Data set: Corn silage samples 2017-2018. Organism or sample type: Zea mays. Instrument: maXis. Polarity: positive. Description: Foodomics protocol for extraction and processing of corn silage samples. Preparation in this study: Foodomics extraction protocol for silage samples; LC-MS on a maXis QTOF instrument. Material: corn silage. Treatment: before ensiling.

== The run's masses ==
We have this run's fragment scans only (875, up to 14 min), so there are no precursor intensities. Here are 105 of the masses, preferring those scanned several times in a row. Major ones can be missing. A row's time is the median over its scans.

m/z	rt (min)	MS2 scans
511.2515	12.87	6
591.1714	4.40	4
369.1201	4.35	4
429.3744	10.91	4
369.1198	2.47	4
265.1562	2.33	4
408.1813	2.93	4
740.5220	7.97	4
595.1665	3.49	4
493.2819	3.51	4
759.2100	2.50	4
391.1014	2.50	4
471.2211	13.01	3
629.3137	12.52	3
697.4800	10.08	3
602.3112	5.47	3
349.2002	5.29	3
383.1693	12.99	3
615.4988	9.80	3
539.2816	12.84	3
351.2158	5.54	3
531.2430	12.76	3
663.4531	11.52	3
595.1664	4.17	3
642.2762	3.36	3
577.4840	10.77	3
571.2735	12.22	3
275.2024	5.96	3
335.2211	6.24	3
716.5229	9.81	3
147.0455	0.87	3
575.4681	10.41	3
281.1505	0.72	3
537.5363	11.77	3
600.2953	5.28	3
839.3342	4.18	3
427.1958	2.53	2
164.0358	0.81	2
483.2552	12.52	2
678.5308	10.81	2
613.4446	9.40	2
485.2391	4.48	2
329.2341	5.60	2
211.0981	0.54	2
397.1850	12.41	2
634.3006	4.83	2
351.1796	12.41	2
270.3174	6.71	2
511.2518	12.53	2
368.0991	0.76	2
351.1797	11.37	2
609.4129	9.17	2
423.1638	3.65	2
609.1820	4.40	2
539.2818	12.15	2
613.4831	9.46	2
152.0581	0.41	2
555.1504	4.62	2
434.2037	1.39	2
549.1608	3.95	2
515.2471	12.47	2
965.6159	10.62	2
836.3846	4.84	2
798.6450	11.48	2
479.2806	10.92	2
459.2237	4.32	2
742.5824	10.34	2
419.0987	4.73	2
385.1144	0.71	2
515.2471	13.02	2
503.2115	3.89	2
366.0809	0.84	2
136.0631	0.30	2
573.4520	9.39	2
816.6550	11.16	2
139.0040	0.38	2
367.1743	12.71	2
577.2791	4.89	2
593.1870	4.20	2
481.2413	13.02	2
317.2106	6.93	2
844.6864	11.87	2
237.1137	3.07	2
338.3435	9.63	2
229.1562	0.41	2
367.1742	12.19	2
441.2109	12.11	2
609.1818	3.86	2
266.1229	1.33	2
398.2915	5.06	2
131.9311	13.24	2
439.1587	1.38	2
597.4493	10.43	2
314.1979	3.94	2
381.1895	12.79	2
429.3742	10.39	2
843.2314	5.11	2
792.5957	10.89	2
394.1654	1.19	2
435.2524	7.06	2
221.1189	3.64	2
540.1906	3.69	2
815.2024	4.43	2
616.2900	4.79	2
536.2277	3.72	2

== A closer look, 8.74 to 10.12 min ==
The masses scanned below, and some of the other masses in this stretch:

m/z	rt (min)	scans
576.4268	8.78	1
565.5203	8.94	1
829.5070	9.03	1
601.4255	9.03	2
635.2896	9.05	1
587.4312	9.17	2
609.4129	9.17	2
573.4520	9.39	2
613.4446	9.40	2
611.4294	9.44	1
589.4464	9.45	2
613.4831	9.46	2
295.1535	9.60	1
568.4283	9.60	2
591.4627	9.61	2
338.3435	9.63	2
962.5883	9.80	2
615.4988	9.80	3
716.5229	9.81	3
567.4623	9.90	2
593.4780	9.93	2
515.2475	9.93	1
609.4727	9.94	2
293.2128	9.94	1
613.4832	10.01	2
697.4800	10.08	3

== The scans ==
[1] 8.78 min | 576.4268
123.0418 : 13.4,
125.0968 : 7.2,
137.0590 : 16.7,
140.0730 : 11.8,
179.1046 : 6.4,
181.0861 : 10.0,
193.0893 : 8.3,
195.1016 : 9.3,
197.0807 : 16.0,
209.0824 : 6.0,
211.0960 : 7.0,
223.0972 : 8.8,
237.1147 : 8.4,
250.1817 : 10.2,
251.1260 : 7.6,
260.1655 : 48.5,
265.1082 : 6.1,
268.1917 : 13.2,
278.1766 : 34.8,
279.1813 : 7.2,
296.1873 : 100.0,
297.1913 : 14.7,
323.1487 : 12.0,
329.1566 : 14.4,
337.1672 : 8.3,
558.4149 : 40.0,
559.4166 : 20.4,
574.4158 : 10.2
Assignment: Small ions: 140.0730 C7H10NO2+. Ranked ion formulas (unconfirmed): C29H58N3O8+, score 0.27.

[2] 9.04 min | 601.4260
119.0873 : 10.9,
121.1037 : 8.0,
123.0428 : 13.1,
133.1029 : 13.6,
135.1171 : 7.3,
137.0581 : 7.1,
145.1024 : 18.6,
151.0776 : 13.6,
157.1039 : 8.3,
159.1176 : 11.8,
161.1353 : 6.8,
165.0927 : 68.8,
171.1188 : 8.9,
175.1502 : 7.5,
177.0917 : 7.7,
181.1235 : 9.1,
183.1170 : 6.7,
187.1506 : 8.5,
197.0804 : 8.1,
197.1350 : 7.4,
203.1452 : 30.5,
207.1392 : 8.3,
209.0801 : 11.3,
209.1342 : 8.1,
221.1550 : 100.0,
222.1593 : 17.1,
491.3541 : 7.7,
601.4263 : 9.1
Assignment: The ion is C40H57O4+.
Peak formulas, by exact mass: 119.0873: C9H11+; 121.1037: C9H13+; 133.1029: C10H13+; 135.1171: C10H15+; 145.1024: C11H13+; 151.0776: C9H11O2+; 157.1039: C12H13+; 159.1176: C12H15+; 161.1353: C12H17+; 165.0927: C10H13O2+; 171.1188: C13H15+; 175.1502: C13H19+; 177.0917: C11H13O2+; 181.1235: C11H17O2+; 187.1506: C14H19+; 197.1350: C15H17+; 203.1452: C14H19O+; 207.1392: C13H19O2+; 209.1342: C16H17+; 221.1550: C14H21O2+; 491.3541: C33H47O3+; 601.4263: C40H57O4+ (precursor)

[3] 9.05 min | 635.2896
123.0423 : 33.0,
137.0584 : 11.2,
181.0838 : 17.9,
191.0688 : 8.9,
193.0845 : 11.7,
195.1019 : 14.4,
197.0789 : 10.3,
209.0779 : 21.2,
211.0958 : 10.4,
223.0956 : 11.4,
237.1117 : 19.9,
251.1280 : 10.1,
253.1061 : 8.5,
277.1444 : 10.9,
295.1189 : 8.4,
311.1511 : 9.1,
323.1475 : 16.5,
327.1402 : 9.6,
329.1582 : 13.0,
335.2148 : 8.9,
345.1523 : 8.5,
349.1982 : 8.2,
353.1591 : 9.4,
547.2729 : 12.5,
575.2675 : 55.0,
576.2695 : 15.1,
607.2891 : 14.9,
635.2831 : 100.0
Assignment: Losses from the precursor: C2H4O2 to 575.2675.

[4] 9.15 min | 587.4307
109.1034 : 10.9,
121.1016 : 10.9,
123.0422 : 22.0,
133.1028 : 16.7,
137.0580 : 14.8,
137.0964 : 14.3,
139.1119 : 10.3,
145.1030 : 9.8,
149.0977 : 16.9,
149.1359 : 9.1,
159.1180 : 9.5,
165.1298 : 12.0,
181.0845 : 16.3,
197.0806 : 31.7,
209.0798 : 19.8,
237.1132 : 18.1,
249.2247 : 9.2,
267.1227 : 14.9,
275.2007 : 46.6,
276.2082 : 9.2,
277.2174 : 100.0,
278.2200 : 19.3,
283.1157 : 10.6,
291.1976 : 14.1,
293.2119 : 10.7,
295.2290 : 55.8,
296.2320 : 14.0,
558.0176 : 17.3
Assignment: Small ions: 145.1030 C11H13+, 133.1028 C10H13+, 109.1034 C8H13+.

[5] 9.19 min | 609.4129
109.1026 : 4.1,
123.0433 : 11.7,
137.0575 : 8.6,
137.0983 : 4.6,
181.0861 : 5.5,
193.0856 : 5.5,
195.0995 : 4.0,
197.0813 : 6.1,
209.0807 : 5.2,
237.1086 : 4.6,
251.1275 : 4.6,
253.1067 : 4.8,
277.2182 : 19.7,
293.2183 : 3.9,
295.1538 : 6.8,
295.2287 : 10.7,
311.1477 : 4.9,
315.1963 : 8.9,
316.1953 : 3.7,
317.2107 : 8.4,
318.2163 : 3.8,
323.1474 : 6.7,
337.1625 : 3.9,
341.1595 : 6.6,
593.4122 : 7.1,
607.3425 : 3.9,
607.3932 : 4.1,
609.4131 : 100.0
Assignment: Small ions: 137.0983 C9H13O+, 109.1026 C8H13+.

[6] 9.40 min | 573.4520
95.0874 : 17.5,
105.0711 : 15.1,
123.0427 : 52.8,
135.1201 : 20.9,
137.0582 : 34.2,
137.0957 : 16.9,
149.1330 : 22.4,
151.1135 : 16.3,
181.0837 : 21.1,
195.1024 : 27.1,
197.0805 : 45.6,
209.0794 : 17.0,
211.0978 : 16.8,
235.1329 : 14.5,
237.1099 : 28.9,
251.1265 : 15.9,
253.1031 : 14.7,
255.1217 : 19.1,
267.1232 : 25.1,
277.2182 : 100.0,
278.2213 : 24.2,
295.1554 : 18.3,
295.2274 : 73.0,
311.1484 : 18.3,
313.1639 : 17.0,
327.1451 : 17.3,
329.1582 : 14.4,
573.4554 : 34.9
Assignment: Small ions: 105.0711 C8H9+, 95.0874 C7H11+.

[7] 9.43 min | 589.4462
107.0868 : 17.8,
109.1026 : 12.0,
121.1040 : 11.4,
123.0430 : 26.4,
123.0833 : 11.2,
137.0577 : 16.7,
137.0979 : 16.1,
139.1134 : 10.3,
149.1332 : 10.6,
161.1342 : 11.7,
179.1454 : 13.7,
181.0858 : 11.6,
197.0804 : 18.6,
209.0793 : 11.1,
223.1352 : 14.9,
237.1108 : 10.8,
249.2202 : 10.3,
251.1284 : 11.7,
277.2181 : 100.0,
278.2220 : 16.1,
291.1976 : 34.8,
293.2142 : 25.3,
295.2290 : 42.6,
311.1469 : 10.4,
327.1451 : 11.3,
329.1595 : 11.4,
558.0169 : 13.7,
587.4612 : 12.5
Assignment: Small ions: 161.1342 C12H17+, 109.1026 C8H13+, 107.0868 C8H11+.

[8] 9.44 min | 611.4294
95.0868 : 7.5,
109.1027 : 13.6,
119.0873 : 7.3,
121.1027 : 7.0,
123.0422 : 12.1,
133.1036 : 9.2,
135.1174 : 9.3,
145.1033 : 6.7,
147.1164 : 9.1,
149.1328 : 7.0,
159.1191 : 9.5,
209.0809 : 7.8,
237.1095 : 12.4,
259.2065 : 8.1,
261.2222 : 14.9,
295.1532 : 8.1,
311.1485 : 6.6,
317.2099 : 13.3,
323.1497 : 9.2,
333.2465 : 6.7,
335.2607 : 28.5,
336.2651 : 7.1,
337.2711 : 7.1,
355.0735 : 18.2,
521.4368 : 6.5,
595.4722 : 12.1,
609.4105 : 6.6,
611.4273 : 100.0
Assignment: Small ions: 159.1191 C12H15+, 145.1033 C11H13+, 133.1036 C10H13+, 121.1027 C9H13+, 119.0873 C9H11+, 109.1027 C8H13+, 95.0868 C7H11+.

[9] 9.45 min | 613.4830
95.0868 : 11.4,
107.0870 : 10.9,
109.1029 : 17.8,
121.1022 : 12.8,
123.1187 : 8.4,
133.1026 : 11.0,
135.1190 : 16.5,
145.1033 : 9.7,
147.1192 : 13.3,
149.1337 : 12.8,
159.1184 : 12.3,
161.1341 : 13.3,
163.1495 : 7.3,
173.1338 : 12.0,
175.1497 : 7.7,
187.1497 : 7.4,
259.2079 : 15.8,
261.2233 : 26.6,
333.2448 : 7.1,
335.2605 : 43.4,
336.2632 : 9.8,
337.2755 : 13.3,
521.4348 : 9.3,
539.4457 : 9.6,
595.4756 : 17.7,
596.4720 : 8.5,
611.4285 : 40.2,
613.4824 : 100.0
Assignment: Losses from the precursor: H2O to 595.4756. Small ions: 161.1341 C12H17+, 159.1184 C12H15+, 147.1192 C11H15+, 145.1033 C11H13+, 135.1190 C10H15+, 133.1026 C10H13+, 123.1187 C9H15+, 121.1022 C9H13+, 109.1029 C8H13+, 107.0870 C8H11+, 95.0868 C7H11+.

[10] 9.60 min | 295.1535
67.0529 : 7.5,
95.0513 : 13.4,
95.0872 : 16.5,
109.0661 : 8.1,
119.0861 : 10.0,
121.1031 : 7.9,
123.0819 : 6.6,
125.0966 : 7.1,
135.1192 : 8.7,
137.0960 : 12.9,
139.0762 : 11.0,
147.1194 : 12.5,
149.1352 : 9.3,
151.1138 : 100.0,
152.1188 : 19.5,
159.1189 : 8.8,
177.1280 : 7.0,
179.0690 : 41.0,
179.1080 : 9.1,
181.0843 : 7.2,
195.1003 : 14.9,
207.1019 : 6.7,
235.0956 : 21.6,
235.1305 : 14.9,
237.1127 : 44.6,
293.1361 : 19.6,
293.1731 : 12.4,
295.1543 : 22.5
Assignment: Ion formula probably C14H24NaO5+. A better scan would help confirm this.
Peak formulas, by exact mass: 95.0513: C6H7O+; 95.0872: C7H11+; 109.0661: C7H9O+; 119.0861: C9H11+; 121.1031: C9H13+; 123.0819: C8H11O+; 125.0966: C8H13O+; 135.1192: C10H15+; 137.0960: C7H14NaO+; 139.0762: C8H11O2+; 147.1194: C11H15+; 149.1352: C11H17+; 151.1138: C10H15O+; 159.1189: C12H15+; 179.0690: C8H12NaO3+; 179.1080: C11H15O2+; 181.0843: C8H14NaO3+; 195.1003: C9H16NaO3+; 235.0956: C11H16NaO4+; 295.1543: C14H24NaO5+ (precursor)
Ranked candidates for C14H24O5 [M+Na]+: 1,2-bis[(4S)-2,2-dimethyl-1,3-dioxolan-4-yl]but-3-en-2-ol, C=CC(O)(CC1COC(C)(C)O1)C1COC(C)(C)O1 (10%); none of these (90%)

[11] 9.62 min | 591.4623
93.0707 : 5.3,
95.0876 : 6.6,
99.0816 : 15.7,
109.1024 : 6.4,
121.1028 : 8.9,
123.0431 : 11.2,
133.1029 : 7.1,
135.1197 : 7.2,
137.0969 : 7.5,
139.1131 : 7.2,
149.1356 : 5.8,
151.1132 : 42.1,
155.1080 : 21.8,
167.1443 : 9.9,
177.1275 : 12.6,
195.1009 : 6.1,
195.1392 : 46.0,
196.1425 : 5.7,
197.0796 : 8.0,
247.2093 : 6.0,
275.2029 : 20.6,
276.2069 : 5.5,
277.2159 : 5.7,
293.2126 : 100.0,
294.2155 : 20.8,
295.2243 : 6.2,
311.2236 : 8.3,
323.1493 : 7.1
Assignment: Small ions: 135.1197 C10H15+, 133.1029 C10H13+, 121.1028 C9H13+, 109.1024 C8H13+, 95.0876 C7H11+, 93.0707 C7H9+.

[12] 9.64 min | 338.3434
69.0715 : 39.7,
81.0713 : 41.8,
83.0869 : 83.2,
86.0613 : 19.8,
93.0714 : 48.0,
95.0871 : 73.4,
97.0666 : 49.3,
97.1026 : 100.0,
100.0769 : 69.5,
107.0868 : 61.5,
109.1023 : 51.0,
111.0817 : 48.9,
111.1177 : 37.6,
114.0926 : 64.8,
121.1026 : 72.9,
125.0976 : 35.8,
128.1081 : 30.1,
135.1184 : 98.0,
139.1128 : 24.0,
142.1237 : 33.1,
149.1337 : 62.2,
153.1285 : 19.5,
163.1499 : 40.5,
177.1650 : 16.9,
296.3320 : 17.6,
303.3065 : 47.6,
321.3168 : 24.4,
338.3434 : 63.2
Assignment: Likely formula C22H43NO ([M+H]+, ion C22H44NO+).
Peak formulas, by exact mass: 69.0715: C5H9+; 81.0713: C6H9+; 83.0869: C6H11+; 86.0613: C4H8NO+; 93.0714: C7H9+; 95.0871: C7H11+; 97.0666: C6H9O+; 97.1026: C7H13+; 100.0769: C5H10NO+; 107.0868: C8H11+; 109.1023: C8H13+; 111.0817: C7H11O+; 111.1177: C8H15+; 114.0926: C6H12NO+; 121.1026: C9H13+; 125.0976: C8H13O+; 128.1081: C7H14NO+; 135.1184: C10H15+; 139.1128: C9H15O+; 142.1237: C8H16NO+; 149.1337: C11H17+; 153.1285: C10H17O+; 163.1499: C12H19+; 177.1650: C13H21+; 296.3320: C20H42N+; 303.3065: C22H39+; 321.3168: C22H41O+; 338.3434: C22H44NO+ (precursor)

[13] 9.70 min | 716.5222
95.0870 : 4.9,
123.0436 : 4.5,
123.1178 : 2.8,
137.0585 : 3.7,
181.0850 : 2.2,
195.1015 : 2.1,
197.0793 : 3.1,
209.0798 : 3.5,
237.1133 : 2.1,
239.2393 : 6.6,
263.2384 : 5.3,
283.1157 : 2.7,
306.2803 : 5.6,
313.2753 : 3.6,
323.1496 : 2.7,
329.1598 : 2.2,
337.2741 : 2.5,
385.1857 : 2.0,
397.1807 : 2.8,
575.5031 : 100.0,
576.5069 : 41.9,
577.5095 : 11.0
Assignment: Likely formula C39H74NO8P ([M+H]+, ion C39H75NO8P+).
Peak formulas, by exact mass: 95.0870: C7H11+; 239.2393: C16H31O+; 263.2384: C18H31O+; 306.2803: C20H36NO+

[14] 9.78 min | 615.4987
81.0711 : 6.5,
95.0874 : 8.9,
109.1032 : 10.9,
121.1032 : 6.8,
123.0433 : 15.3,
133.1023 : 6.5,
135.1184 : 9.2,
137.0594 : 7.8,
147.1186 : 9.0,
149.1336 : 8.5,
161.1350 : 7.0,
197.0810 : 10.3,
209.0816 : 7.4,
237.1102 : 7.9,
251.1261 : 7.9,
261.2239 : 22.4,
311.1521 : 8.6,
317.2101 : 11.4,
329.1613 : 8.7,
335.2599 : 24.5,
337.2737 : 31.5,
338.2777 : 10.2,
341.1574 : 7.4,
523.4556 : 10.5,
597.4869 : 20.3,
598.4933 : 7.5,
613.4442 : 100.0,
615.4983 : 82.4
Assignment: Small ions: 161.1350 C12H17+, 147.1186 C11H15+, 135.1184 C10H15+, 121.1032 C9H13+, 109.1032 C8H13+, 95.0874 C7H11+, 81.0711 C6H9+.

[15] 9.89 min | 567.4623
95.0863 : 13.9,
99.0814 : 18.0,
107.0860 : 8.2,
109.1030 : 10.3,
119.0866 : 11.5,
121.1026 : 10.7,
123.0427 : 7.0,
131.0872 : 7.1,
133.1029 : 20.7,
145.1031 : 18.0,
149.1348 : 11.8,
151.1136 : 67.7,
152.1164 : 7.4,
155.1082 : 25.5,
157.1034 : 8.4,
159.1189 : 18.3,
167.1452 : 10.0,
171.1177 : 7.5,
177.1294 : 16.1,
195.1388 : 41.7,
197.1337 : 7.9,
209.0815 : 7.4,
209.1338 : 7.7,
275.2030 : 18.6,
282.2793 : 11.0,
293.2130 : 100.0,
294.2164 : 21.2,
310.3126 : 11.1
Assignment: Small ions: 159.1189 C12H15+, 157.1034 C12H13+, 149.1348 C11H17+, 145.1031 C11H13+, 133.1029 C10H13+, 131.0872 C10H11+, 121.1026 C9H13+, 119.0866 C9H11+, 109.1030 C8H13+, 95.0863 C7H11+.

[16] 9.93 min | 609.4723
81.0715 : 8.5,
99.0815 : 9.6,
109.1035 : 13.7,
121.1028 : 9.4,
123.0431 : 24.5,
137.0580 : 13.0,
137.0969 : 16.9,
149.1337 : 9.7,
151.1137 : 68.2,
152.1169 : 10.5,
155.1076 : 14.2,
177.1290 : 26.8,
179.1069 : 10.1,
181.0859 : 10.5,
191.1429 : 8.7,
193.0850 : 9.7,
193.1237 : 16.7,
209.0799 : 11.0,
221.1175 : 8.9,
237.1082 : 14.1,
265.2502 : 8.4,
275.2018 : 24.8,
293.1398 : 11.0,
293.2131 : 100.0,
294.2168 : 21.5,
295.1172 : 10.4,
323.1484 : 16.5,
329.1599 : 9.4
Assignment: Small ions: 121.1028 C9H13+, 109.1035 C8H13+, 81.0715 C6H9+.

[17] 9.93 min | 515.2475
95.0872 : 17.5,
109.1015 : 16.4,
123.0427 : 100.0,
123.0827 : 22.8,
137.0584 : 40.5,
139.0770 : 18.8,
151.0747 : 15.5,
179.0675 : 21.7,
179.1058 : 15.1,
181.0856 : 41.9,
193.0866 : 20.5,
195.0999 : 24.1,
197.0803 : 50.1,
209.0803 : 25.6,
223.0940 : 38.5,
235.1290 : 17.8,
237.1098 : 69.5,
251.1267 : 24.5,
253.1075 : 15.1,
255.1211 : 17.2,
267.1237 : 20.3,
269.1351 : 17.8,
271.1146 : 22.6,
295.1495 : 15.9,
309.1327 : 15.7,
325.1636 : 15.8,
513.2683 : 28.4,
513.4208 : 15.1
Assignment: Ion formula probably C21H35N6O9+. This spectrum alone may not be enough to confirm it.
Peak formulas, by exact mass: 95.0872: C7H11+; 109.1015: C8H13+; 123.0827: C8H11O+; 139.0770: C8H11O2+; 179.0675: C5H11N2O5+; 181.0856: C6H9N6O+; 223.0940: C7H15N2O6+; 295.1495: C18H19N2O2+

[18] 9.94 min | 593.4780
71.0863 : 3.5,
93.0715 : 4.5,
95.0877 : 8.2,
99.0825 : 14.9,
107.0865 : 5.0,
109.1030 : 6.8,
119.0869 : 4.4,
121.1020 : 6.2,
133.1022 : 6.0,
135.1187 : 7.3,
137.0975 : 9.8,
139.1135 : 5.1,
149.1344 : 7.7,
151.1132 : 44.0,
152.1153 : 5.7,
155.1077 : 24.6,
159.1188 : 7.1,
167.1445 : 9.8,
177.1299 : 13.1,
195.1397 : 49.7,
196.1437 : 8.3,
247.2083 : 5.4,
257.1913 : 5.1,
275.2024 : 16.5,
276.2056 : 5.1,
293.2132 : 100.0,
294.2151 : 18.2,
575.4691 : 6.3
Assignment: Ion formula probably C36H65O6+.
Peak formulas, by exact mass: 93.0715: C7H9+; 95.0877: C7H11+; 99.0825: C6H11O+; 107.0865: C8H11+; 109.1030: C8H13+; 119.0869: C9H11+; 121.1020: C9H13+; 133.1022: C10H13+; 135.1187: C10H15+; 137.0975: C9H13O+; 139.1135: C9H15O+; 149.1344: C11H17+; 151.1132: C10H15O+; 155.1077: C9H15O2+; 159.1188: C12H15+; 167.1445: C11H19O+; 177.1299: C12H17O+; 195.1397: C12H19O2+; 247.2083: C17H27O+; 257.1913: C18H25O+; 275.2024: C18H27O2+; 293.2132: C18H29O3+; 575.4691: C36H63O5+

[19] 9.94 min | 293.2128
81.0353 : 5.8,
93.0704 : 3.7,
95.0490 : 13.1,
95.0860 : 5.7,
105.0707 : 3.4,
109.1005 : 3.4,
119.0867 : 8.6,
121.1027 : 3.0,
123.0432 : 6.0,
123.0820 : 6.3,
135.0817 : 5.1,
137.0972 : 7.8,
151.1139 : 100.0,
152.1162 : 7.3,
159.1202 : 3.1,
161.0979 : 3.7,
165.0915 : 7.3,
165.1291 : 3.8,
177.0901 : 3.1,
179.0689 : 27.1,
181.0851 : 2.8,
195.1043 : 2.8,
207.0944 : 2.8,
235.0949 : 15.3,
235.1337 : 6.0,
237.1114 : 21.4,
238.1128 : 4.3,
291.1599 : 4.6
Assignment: Ion formula probably C18H29O3+.
Peak formulas, by exact mass: 81.0353: C5H5O+; 95.0490: C6H7O+; 95.0860: C7H11+; 119.0867: C9H11+; 123.0820: C8H11O+; 135.0817: C9H11O+; 137.0972: C9H13O+; 151.1139: C10H15O+; 165.0915: C10H13O2+; 235.1337: C14H19O3+
Ranked candidates for C18H28O3 [M+H]+: Mueggelone, CCC=CCC1OC1C=CC1CCCCCCCC(=O)O1 (21%); 12,13(S)-EOTrE, CCC=CCC1OC1=CC=CCCCCCCCC(=O)O (10%); none of these (69%)

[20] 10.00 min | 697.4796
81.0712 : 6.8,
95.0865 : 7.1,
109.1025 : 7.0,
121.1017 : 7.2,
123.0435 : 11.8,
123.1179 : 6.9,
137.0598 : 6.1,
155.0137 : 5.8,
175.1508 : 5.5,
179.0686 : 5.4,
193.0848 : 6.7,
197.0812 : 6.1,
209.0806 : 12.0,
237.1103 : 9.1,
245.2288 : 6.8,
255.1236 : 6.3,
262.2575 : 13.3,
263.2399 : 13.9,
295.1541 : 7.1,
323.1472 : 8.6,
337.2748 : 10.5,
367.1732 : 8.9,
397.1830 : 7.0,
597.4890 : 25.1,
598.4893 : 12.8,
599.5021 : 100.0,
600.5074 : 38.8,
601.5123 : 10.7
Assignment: The ion is C39H70O8P+.

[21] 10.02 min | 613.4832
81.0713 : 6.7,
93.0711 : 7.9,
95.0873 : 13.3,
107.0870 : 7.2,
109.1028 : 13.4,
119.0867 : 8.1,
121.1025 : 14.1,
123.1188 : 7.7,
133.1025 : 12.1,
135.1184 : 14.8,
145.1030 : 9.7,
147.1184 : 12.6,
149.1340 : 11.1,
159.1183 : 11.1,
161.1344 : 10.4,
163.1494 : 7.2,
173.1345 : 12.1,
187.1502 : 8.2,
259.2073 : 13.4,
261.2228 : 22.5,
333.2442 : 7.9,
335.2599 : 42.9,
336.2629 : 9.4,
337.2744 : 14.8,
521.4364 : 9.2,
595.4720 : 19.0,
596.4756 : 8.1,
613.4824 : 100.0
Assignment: Losses from the precursor: H2O to 595.4720. Ranked ion formulas (unconfirmed): C34H65N2O7+, score 0.77. If right, neutral C34H64N2O7, [M+H]+. Assuming C34H65N2O7+: peaks explained: 595.4720 C34H63N2O6+, 521.4364 C31H57N2O4+, 261.2228 C18H29O+, 259.2073 C18H27O+, 187.1502 C14H19+, 173.1345 C13H17+, 163.1494 C12H19+, 161.1344 C12H17+, 159.1183 C12H15+, 149.1340 C11H17+, 147.1184 C11H15+, 145.1030 C11H13+, 135.1184 C10H15+, 133.1025 C10H13+, 123.1188 C9H15+, 121.1025 C9H13+, 119.0867 C9H11+, 109.1028 C8H13+, 107.0870 C8H11+, 95.0873 C7H11+, 93.0711 C7H9+, 81.0713 C6H9+.

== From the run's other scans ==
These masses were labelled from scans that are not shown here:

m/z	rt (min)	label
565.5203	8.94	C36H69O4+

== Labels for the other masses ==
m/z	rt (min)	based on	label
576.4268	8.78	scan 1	unknown
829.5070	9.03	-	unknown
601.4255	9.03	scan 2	C40H57O4+
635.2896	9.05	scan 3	unknown
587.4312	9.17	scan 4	unknown
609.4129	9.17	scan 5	unknown
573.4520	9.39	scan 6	unknown
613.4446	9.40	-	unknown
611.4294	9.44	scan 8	unknown
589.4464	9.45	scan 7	unknown
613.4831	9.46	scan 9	unknown
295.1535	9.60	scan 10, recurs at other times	tentatively C14H24NaO5+ (perhaps background, or a peak's tail)
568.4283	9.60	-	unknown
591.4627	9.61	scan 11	unknown
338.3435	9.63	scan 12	probably C22H43NO [M+H]+
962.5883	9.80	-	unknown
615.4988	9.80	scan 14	unknown
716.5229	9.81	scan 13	probably C39H74NO8P [M+H]+
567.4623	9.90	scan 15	unknown
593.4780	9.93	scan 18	tentatively C36H65O6+
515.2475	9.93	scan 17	tentatively C21H35N6O9+
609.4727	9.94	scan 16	unknown
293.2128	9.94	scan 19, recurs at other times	tentatively C18H29O3+ (perhaps background, or a peak's tail)
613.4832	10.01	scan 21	unknown
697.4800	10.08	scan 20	probably C39H70O8P+